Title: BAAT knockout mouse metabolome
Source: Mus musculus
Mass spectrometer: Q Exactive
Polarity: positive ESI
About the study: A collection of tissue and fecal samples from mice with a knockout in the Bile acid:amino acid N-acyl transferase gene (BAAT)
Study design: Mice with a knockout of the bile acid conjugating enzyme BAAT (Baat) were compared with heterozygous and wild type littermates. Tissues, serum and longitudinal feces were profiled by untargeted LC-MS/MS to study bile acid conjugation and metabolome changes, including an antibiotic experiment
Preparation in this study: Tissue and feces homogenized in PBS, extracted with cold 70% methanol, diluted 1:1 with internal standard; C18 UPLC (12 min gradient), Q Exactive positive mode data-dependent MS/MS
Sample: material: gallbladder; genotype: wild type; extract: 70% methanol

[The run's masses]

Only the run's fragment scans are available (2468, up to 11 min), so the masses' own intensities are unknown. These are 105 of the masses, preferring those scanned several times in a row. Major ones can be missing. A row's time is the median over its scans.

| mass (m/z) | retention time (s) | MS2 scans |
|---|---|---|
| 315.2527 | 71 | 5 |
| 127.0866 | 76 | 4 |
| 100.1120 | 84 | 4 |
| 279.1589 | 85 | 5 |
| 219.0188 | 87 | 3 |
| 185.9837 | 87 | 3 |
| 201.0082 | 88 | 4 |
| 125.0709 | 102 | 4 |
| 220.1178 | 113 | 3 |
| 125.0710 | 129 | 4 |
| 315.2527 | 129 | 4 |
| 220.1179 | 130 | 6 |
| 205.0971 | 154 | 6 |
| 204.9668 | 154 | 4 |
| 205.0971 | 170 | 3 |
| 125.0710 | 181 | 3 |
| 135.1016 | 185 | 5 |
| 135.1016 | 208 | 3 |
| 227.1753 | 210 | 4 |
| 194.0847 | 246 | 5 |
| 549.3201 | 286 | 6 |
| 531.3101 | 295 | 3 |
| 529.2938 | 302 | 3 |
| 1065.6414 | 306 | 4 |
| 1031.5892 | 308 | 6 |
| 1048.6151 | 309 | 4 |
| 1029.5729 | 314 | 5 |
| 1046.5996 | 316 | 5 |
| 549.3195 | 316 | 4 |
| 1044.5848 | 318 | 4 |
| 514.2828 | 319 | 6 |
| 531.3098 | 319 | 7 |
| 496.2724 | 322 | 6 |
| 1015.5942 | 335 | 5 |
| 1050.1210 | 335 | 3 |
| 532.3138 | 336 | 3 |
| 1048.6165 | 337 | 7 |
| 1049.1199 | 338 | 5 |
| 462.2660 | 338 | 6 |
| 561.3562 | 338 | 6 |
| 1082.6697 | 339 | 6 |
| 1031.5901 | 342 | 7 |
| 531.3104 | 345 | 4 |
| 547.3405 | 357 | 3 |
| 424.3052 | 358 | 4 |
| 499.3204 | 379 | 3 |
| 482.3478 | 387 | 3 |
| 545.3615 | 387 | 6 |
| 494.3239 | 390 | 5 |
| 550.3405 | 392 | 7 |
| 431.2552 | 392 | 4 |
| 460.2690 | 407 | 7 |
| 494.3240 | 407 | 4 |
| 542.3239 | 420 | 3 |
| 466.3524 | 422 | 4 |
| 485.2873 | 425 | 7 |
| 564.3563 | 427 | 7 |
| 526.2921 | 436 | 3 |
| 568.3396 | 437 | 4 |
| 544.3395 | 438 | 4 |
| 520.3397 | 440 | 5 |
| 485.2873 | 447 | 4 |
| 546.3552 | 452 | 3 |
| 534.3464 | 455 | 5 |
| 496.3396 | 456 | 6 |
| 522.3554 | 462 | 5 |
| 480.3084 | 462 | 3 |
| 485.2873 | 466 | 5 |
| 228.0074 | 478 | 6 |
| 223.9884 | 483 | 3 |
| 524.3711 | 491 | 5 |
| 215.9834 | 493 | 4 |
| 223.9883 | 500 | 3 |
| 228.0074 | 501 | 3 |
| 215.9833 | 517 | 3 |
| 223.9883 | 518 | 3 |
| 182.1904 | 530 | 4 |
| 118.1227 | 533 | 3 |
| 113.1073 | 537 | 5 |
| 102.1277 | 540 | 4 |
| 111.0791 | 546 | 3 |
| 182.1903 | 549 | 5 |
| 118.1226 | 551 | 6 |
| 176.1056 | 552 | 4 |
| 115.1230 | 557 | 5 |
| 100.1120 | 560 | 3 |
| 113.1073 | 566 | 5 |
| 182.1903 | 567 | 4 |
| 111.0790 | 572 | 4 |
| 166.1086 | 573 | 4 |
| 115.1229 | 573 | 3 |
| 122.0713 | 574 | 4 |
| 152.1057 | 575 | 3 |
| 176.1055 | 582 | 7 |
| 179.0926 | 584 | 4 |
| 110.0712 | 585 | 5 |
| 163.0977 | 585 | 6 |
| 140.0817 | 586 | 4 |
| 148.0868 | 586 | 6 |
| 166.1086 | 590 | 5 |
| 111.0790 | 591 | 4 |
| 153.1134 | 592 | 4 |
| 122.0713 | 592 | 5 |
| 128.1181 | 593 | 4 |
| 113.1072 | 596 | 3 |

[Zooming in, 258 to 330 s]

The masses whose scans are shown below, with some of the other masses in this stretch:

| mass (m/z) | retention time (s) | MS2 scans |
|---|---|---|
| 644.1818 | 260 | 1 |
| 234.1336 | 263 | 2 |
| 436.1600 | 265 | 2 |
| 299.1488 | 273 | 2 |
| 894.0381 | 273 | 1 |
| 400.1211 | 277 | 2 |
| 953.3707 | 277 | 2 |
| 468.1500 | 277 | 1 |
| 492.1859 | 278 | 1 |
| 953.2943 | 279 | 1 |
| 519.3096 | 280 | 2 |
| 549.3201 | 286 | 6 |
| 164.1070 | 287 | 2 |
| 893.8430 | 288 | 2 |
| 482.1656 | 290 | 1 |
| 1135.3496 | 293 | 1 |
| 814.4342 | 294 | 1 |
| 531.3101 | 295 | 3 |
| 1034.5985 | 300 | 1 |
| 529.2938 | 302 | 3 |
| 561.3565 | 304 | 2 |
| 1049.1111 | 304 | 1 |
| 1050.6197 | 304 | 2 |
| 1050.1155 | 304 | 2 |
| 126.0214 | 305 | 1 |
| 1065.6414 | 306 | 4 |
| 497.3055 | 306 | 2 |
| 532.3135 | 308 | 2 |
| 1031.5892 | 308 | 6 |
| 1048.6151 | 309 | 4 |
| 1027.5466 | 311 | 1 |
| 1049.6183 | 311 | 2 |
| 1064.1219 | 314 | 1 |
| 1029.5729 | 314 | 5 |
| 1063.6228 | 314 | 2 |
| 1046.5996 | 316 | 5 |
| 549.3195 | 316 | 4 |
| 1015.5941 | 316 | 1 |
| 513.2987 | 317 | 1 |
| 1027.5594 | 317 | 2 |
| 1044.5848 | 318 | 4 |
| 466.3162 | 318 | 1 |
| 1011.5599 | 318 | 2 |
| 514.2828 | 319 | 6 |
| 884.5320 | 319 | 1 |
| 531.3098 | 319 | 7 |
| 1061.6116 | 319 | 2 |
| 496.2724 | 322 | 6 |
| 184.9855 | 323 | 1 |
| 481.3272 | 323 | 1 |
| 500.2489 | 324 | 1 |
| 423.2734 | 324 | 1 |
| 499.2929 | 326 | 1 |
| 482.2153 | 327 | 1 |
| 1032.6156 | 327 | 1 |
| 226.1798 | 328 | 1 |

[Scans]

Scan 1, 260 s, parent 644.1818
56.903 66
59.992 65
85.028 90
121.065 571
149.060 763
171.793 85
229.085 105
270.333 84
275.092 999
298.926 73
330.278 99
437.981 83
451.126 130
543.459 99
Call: Tentative composition C27H34NO17+.
Fragment ions: 85.028 C4H5O2+ | 121.065 C8H9O+ | 149.060 C9H9O2+ | 229.085 C14H13O3+ | 275.092 C15H15O5+ | 451.126 C24H21NO8+•

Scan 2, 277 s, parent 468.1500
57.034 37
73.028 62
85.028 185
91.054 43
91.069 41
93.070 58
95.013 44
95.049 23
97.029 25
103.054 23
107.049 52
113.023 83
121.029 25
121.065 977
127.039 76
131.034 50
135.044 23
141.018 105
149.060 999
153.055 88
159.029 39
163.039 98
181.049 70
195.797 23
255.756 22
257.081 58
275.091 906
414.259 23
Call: Likely formula C21H22O11 ([M+NH4]+, ion C21H26NO11+).
Fragment ions: 73.028 C3H5O2+ | 85.028 C4H5O2+ | 91.054 C7H7+ | 93.070 C7H9+ | 95.013 C5H3O2+ | 107.049 C7H7O+ | 113.023 C5H5O3+ | 121.065 C8H9O+ | 127.039 C6H7O3+ | 131.034 C5H7O4+ | 141.018 C6H5O4+ | 149.060 C9H9O2+ | 153.055 C8H9O3+ | 163.039 C9H7O3+ | 181.049 C9H9O4+ | 257.081 C15H13O4+ | 275.091 C15H15O5+

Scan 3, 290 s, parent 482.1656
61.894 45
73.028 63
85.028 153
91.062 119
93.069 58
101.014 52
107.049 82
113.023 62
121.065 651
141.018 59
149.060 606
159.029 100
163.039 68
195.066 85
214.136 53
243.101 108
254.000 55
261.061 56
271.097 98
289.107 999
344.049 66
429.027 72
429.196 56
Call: Likely formula C22H24O11 ([M+NH4]+, ion C22H28NO11+).
Fragment ions: 73.028 C3H5O2+ | 85.028 C4H5O2+ | 93.069 C7H9+ | 107.049 C7H7O+ | 113.023 C5H5O3+ | 121.065 C8H9O+ | 141.018 C6H5O4+ | 149.060 C9H9O2+ | 159.029 C6H7O5+ | 163.039 C9H7O3+ | 243.101 C15H15O3+ | 261.061 C10H13O8+ | 271.097 C16H15O4+ | 289.107 C16H17O5+

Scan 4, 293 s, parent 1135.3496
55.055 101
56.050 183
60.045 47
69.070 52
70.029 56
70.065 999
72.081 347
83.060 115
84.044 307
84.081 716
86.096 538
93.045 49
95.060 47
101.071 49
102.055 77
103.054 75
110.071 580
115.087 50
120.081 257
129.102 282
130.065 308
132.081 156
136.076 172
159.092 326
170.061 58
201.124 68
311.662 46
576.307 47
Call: Low-mass fragments fit 159.092 C10H11N2+, 130.065 C9H8N+, 129.102 C6H13N2O+, 120.081 C8H10N+, 110.071 C5H8N3+, 103.054 C8H7+, 102.055 C4H8NO2+, 86.096 C5H12N+, 84.081 C5H10N+, 84.044 C4H6NO+, 83.060 C4H7N2+, 72.081 C4H10N+, 70.065 C4H8N+, 70.029 C3H4NO+, 69.070 C5H9+, 56.050 C3H6N+, 55.055 C4H7+.

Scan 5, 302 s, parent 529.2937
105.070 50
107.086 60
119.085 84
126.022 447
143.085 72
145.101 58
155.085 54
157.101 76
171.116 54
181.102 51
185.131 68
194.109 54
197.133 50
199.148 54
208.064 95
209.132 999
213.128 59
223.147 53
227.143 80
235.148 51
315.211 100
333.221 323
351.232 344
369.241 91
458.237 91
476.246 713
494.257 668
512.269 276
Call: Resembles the [M+NH4]+ spectrum of a known compound (CC(CCC(=O)O)C1CCC2C3C(O)CC4CC(NCCS(=O)(=O)O)CCC4(C)C3CC(O)C12C, m/z 533.3255); the precursor differs by -H4. 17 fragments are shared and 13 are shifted. That gives C26H41NO7S ([M+NH4]+). The formula is firmer than the structure.
Fragment ions: 105.070 C8H9+ | 107.086 C8H11+ | 119.085 C9H11+ | 126.022 C2H8NO3S+ | 143.085 C11H11+ | 145.101 C11H13+ | 155.085 C12H11+ | 157.101 C12H13+ | 171.116 C13H15+ | 181.102 C14H13+ | 185.131 C14H17+ | 199.148 C15H19+ | 223.147 C9H23N2O2S+ | 227.143 C16H19O+ | 476.246 C26H38NO5S+ | 494.257 C26H40NO6S+ | 512.269 C26H42NO7S+

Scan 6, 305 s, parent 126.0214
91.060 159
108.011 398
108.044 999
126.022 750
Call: Tentative composition C2H8NO3S+. This scan alone may not settle the call.

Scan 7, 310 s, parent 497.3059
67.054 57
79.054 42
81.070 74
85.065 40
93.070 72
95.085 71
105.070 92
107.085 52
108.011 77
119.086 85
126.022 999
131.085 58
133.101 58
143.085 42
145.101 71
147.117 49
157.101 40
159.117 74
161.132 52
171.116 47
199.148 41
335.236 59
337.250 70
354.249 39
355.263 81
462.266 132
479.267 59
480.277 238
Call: Ion formula C26H45N2O5S+; adduct and structure open. Class: Steroids and steroid derivatives.
Possible structures for C26H41NO5S [M+NH4]+ (probability): CC(CCC(=O)NCCS(=O)(=O)O)C1CCC2C3C=CC4CC(=O)CCC4(C)C3CCC12C (in silico) (10%) | CC(CCC(=O)NCCS(=O)(=O)O)C1CCC2C3C(=O)CC4CC=CCC4(C)C3CCC12C (in silico) (4%) | something else (86%)
Fragment ions: 67.054 C5H7+ | 79.054 C6H7+ | 81.070 C6H9+ | 85.065 C5H9O+ | 93.070 C7H9+ | 95.085 C7H11+ | 105.070 C8H9+ | 107.085 C8H11+ | 108.011 C2H6NO2S+ | 119.086 C9H11+ | 126.022 C2H8NO3S+ | 131.085 C10H11+ | 133.101 C10H13+ | 143.085 C11H11+ | 145.101 C11H13+ | 147.117 C11H15+ | 157.101 C12H13+ | 159.117 C12H15+ | 161.132 C12H17+ | 171.116 C13H15+ | 199.148 C15H19+ | 355.263 C24H35O2+ | 462.266 C26H40NO4S+ | 480.277 C26H42NO5S+

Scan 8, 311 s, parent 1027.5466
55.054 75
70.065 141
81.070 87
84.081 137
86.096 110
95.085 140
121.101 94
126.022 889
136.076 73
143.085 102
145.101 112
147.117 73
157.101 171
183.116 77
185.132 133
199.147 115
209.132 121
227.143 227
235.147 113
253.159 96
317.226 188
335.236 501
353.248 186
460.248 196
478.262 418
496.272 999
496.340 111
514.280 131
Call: Low-mass fragments fit 157.101 C12H13+, 145.101 C11H13+, 136.076 C8H10NO+, 121.101 C9H13+, 95.085 C7H11+, 86.096 C5H12N+, 84.081 C5H10N+, 81.070 C6H9+, 70.065 C4H8N+, 55.054 C4H7+.

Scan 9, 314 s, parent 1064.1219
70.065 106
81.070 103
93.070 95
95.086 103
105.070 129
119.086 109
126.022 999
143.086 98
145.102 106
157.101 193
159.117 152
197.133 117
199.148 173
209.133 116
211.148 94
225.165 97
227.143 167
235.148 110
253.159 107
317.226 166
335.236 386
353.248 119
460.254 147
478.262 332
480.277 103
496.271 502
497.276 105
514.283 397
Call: Low-mass fragments fit 159.117 C12H15+, 157.101 C12H13+, 143.086 C11H11+, 119.086 C9H11+, 105.070 C8H9+, 95.086 C7H11+, 93.070 C7H9+, 81.070 C6H9+, 70.065 C4H8N+.

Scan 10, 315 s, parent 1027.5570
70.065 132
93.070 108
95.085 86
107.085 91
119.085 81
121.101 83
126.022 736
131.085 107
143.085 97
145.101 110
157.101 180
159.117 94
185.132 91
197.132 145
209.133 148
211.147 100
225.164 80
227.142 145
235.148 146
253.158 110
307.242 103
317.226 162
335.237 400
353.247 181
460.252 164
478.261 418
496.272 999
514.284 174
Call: Ion formula C52H87N2O14S2+; adduct and structure open. Class: Steroids and steroid derivatives.
Fragment ions: 70.065 C4H8N+ | 93.070 C7H9+ | 95.085 C7H11+ | 107.085 C8H11+ | 119.085 C9H11+ | 121.101 C9H13+ | 126.022 C2H8NO3S+ | 131.085 C10H11+ | 143.085 C11H11+ | 145.101 C11H13+ | 157.101 C12H13+ | 159.117 C12H15+ | 185.132 C14H17+ | 197.132 C15H17+ | 209.133 C16H17+ | 211.147 C16H19+ | 225.164 C17H21+ | 227.142 C16H19O+ | 460.252 C26H38NO4S+ | 478.261 C26H40NO5S+ | 496.272 C26H42NO6S+

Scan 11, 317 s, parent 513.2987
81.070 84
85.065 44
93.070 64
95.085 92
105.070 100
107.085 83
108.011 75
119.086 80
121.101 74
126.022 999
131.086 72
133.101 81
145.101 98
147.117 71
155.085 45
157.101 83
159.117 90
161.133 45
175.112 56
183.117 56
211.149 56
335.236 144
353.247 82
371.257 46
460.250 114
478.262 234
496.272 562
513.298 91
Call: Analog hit: (((3b)-3-hydroxy-24-oxocholan-5-en-24-yl)amino)ethanesulfonic acid | CC(CCC(=O)NCCS(=O)(=O)O)C1CCC2C3CC=C4CC(O)CCC4(C)C3CCC12C | [M+NH4]+ | delta +13.9793 | +O -H2. (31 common, 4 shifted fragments) Likely C26H41NO6S, observed as [M+NH4]+. Treat the relationship as a lead only.
Fragment ions: 81.070 C6H9+ | 85.065 C5H9O+ | 93.070 C7H9+ | 95.085 C7H11+ | 105.070 C8H9+ | 107.085 C8H11+ | 108.011 C2H6NO2S+ | 119.086 C9H11+ | 121.101 C9H13+ | 126.022 C2H8NO3S+ | 131.086 C10H11+ | 133.101 C10H13+ | 145.101 C11H13+ | 147.117 C11H15+ | 157.101 C12H13+ | 159.117 C12H15+ | 161.133 C12H17+ | 175.112 C12H15O+ | 183.117 C14H15+ | 211.149 C16H19+ | 513.298 precursor

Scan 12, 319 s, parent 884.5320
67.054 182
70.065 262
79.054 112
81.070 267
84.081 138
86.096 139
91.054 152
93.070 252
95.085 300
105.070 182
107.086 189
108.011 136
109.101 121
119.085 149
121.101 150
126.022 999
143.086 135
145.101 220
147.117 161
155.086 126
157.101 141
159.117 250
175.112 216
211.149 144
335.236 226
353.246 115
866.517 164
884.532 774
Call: Tentative composition C42H82N3O12S2+. This ion alone may not settle the call.
Fragment ions: 67.054 C5H7+ | 70.065 C4H8N+ | 79.054 C6H7+ | 81.070 C6H9+ | 84.081 C5H10N+ | 86.096 C5H12N+ | 91.054 C7H7+ | 93.070 C7H9+ | 95.085 C7H11+ | 105.070 C8H9+ | 107.086 C8H11+ | 108.011 C2H6NO2S+ | 109.101 C8H13+ | 119.085 C9H11+ | 121.101 C9H13+ | 126.022 C2H8NO3S+ | 143.086 C11H11+ | 145.101 C11H13+ | 147.117 C11H15+ | 155.086 C12H11+ | 157.101 C12H13+ | 159.117 C12H15+ | 175.112 C12H15O+ | 211.149 C16H19+ | 884.532 precursor

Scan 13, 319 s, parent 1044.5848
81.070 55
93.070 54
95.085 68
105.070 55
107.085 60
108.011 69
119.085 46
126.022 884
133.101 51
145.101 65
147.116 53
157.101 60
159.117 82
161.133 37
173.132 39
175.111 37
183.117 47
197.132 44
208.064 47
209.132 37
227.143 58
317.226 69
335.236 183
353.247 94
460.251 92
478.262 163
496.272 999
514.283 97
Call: Likely formula C26H43NO7S ([2M+NH4]+, ion C52H90N3O14S2+). Class: Steroids and steroid derivatives. This ion alone may not settle the call.
Fragment ions: 81.070 C6H9+ | 93.070 C7H9+ | 95.085 C7H11+ | 105.070 C8H9+ | 107.085 C8H11+ | 108.011 C2H6NO2S+ | 119.085 C9H11+ | 126.022 C2H8NO3S+ | 133.101 C10H13+ | 145.101 C11H13+ | 147.116 C11H15+ | 157.101 C12H13+ | 159.117 C12H15+ | 183.117 C14H15+ | 197.132 C15H17+ | 208.064 C7H14NO4S+ | 227.143 C16H19O+ | 478.262 C26H40NO5S+ | 496.272 C26H42NO6S+

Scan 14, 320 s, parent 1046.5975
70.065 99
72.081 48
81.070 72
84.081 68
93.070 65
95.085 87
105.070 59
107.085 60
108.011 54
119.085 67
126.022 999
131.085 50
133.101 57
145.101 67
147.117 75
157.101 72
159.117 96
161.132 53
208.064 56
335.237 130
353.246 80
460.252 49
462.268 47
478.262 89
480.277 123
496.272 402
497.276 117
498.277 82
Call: Low-mass fragments fit 161.132 C12H17+, 159.117 C12H15+, 157.101 C12H13+, 147.117 C11H15+, 145.101 C11H13+, 133.101 C10H13+, 119.085 C9H11+, 107.085 C8H11+, 105.070 C8H9+, 95.085 C7H11+, 93.070 C7H9+, 84.081 C5H10N+, 81.070 C6H9+, 70.065 C4H8N+.

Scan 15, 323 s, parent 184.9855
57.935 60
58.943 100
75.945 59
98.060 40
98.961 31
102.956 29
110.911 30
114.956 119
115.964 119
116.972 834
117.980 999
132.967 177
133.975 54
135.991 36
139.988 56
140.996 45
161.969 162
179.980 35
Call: Reads as inorganic or metal-containing ion.

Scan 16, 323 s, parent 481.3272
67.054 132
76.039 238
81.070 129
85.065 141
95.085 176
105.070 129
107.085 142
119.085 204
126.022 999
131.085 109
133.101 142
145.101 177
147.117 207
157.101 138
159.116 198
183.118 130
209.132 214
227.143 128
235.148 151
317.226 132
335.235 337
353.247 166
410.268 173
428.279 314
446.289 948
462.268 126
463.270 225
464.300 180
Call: Tentative composition C26H45N2O6+.
Fragment ions: 67.054 C5H7+ | 76.039 C2H6NO2+ | 81.070 C6H9+ | 85.065 C5H9O+ | 95.085 C7H11+ | 105.070 C8H9+ | 107.085 C8H11+ | 119.085 C9H11+ | 131.085 C10H11+ | 133.101 C10H13+ | 145.101 C11H13+ | 147.117 C11H15+ | 157.101 C12H13+ | 159.116 C12H15+ | 183.118 C14H15+ | 209.132 C16H17+ | 227.143 C16H19O+ | 235.148 C18H19+ | 317.226 C24H29+ | 353.247 C24H33O2+ | 410.268 C26H36NO3+ | 428.279 C26H38NO4+ | 446.289 C26H40NO5+ | 464.300 C26H42NO6+

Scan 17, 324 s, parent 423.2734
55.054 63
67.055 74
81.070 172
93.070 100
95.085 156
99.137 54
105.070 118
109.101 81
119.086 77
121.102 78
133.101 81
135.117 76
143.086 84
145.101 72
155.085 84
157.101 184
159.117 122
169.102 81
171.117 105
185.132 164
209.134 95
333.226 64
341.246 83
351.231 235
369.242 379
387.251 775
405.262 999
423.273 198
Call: Likely formula C24H38O6 ([M+H]+, ion C24H39O6+). Class: Steroids and steroid derivatives.
Possible structures for C24H38O6 [M+H]+ (probability): CC(CCC(=O)O)C1CCC2C3C(O)CC4CC(O)CCC4(C)C3C(=O)C(O)C12C (16%) | CC(CCC(=O)O)C1CCC2C3C(=O)C(O)C4CC(O)CCC4(C)C3CC(O)C12C (13%) | something else (71%)
Fragment ions: 55.054 C4H7+ | 67.055 C5H7+ | 81.070 C6H9+ | 93.070 C7H9+ | 95.085 C7H11+ | 105.070 C8H9+ | 109.101 C8H13+ | 119.086 C9H11+ | 121.102 C9H13+ | 133.101 C10H13+ | 135.117 C10H15+ | 143.086 C11H11+ | 145.101 C11H13+ | 155.085 C12H11+ | 157.101 C12H13+ | 159.117 C12H15+ | 169.102 C13H13+ | 171.117 C13H15+ | 185.132 C14H17+ | 333.226 C17H33O6+ | 341.246 C23H33O2+ | 351.231 C24H31O2+ | 369.242 C24H33O3+ | 405.262 C24H37O5+ | 423.273 precursor

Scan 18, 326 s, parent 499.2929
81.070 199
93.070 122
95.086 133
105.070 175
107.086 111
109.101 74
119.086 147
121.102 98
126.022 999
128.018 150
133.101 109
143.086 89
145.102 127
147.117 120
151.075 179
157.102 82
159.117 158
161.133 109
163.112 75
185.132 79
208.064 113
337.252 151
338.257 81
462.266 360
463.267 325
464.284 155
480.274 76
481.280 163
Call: Low-mass fragments fit 163.112 C11H15O+, 161.133 C12H17+, 159.117 C12H15+, 151.075 C9H11O2+, 147.117 C11H15+, 145.102 C11H13+, 133.101 C10H13+, 121.102 C9H13+, 109.101 C8H13+, 107.086 C8H11+, 105.070 C8H9+, 95.086 C7H11+, 93.070 C7H9+, 81.070 C6H9+.

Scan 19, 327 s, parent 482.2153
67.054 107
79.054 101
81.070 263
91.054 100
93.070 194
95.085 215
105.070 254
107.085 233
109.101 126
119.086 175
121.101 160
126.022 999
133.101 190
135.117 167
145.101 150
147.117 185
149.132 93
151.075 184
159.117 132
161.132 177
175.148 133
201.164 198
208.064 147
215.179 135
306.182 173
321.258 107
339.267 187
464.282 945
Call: Precursor loses C6H8O6 to 306.182. Low-mass fragments fit 161.132 C12H17+, 159.117 C12H15+, 151.075 C9H11O2+, 149.132 C11H17+, 147.117 C11H15+, 145.101 C11H13+, 135.117 C10H15+, 133.101 C10H13+, 121.101 C9H13+, 119.086 C9H11+, 109.101 C8H13+, 107.085 C8H11+, 105.070 C8H9+, 95.085 C7H11+, 93.070 C7H9+, 91.054 C7H7+, 81.070 C6H9+, 79.054 C6H7+, 67.054 C5H7+.

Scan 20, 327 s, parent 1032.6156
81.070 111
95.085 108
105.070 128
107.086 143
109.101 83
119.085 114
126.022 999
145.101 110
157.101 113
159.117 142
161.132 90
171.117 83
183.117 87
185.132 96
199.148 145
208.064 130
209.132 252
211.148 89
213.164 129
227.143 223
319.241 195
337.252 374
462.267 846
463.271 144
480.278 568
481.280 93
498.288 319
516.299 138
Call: Low-mass fragments fit 171.117 C13H15+, 161.132 C12H17+, 159.117 C12H15+, 157.101 C12H13+, 145.101 C11H13+, 119.085 C9H11+, 109.101 C8H13+, 107.086 C8H11+, 105.070 C8H9+, 95.085 C7H11+, 81.070 C6H9+.

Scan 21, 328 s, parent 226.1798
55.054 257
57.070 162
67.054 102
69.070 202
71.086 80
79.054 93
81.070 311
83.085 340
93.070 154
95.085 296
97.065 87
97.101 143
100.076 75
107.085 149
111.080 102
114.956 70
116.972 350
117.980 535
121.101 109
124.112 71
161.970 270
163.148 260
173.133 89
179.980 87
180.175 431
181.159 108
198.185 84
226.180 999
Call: Tentative composition C13H24NO2+.
Possible structures for C13H25NO3 [M+H-H2O]+ (probability): 13-amino-13-oxotridecanoic acid, NC(=O)CCCCCCCCCCCC(=O)O (in silico) (11%) | something else (89%)
Fragment ions: 55.054 C4H7+ | 57.070 C4H9+ | 67.054 C5H7+ | 69.070 C5H9+ | 71.086 C5H11+ | 79.054 C6H7+ | 81.070 C6H9+ | 83.085 C6H11+ | 93.070 C7H9+ | 95.085 C7H11+ | 97.065 C6H9O+ | 97.101 C7H13+ | 100.076 C5H10NO+ | 107.085 C8H11+ | 111.080 C7H11O+ | 121.101 C9H13+ | 124.112 C8H14N+ | 163.148 C12H19+ | 173.133 C13H17+ | 180.175 C12H22N+ | 181.159 C12H21O+ | 198.185 C12H24NO+ | 226.180 precursor

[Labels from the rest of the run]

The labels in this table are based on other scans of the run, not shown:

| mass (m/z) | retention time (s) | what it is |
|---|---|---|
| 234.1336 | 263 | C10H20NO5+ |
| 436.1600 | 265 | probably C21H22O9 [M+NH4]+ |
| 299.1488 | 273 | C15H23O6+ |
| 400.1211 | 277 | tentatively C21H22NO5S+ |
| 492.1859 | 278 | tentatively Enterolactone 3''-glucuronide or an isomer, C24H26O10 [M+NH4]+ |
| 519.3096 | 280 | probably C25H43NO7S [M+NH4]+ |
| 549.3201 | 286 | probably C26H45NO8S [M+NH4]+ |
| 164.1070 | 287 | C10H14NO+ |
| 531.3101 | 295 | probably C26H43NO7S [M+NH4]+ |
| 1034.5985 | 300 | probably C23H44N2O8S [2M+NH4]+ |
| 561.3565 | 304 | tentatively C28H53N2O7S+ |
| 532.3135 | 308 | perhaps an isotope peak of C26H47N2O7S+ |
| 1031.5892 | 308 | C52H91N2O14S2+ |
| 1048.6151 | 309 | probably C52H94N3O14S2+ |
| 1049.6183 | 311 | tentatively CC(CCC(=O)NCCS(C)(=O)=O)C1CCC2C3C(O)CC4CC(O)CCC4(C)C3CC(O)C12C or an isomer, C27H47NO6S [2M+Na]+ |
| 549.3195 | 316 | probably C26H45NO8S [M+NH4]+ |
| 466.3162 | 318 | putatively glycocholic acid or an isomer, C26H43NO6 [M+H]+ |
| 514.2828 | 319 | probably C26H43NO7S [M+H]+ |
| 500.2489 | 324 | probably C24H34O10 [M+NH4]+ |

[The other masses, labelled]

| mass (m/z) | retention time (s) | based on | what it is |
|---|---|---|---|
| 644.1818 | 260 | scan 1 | tentatively C27H34NO17+ |
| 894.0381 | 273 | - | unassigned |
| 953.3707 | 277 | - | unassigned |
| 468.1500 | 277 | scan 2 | probably C21H22O11 [M+NH4]+ |
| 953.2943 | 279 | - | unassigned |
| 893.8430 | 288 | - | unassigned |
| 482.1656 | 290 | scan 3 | probably C22H24O11 [M+NH4]+ |
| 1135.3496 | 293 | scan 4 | unassigned |
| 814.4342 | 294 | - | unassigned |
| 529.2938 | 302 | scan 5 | probably C26H41NO7S [M+NH4]+ |
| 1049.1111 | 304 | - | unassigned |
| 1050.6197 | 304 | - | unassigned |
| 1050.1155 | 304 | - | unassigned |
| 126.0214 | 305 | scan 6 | tentatively C2H8NO3S+ |
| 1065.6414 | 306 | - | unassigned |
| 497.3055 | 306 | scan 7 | C26H45N2O5S+ |
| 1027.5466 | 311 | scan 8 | unassigned |
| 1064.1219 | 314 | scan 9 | unassigned |
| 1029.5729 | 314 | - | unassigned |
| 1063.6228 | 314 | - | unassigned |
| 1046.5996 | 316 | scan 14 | unassigned |
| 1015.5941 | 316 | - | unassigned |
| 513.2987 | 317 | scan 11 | probably C26H41NO6S [M+NH4]+ |
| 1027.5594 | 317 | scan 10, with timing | probably [2M+H]+ of the molecule that gives 514.2828 (C26H43NO7S) |
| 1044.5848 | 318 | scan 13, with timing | probably [2M+NH4]+ of the molecule that gives 514.2828 (C26H43NO7S) |
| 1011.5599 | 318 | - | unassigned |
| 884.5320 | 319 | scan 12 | tentatively C42H82N3O12S2+ |
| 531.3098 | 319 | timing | probably [M+NH4]+ of the molecule that gives 514.2828 (C26H43NO7S) |
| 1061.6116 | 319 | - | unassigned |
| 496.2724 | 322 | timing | probably [M+H-H2O]+ of the molecule that gives 514.2828 (C26H43NO7S) |
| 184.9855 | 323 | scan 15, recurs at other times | probably an inorganic or metal-containing ion (perhaps background, or a peak's tail) |
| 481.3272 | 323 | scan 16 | tentatively C26H45N2O6+ |
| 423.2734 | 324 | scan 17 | probably C24H38O6 [M+H]+ |
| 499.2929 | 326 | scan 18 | unassigned |
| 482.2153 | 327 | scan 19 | unassigned |
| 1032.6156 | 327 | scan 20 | unassigned |
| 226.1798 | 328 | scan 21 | tentatively C13H24NO2+ |

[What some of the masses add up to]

- At 319 s, 5 masses probably come from one molecule, C26H43NO7S: 514.2828 [M+H]+, 531.3098 [M+NH4]+, 496.2724 [M+H-H2O]+, 1027.5594 [2M+H]+ and 1044.5848 [2M+NH4]+.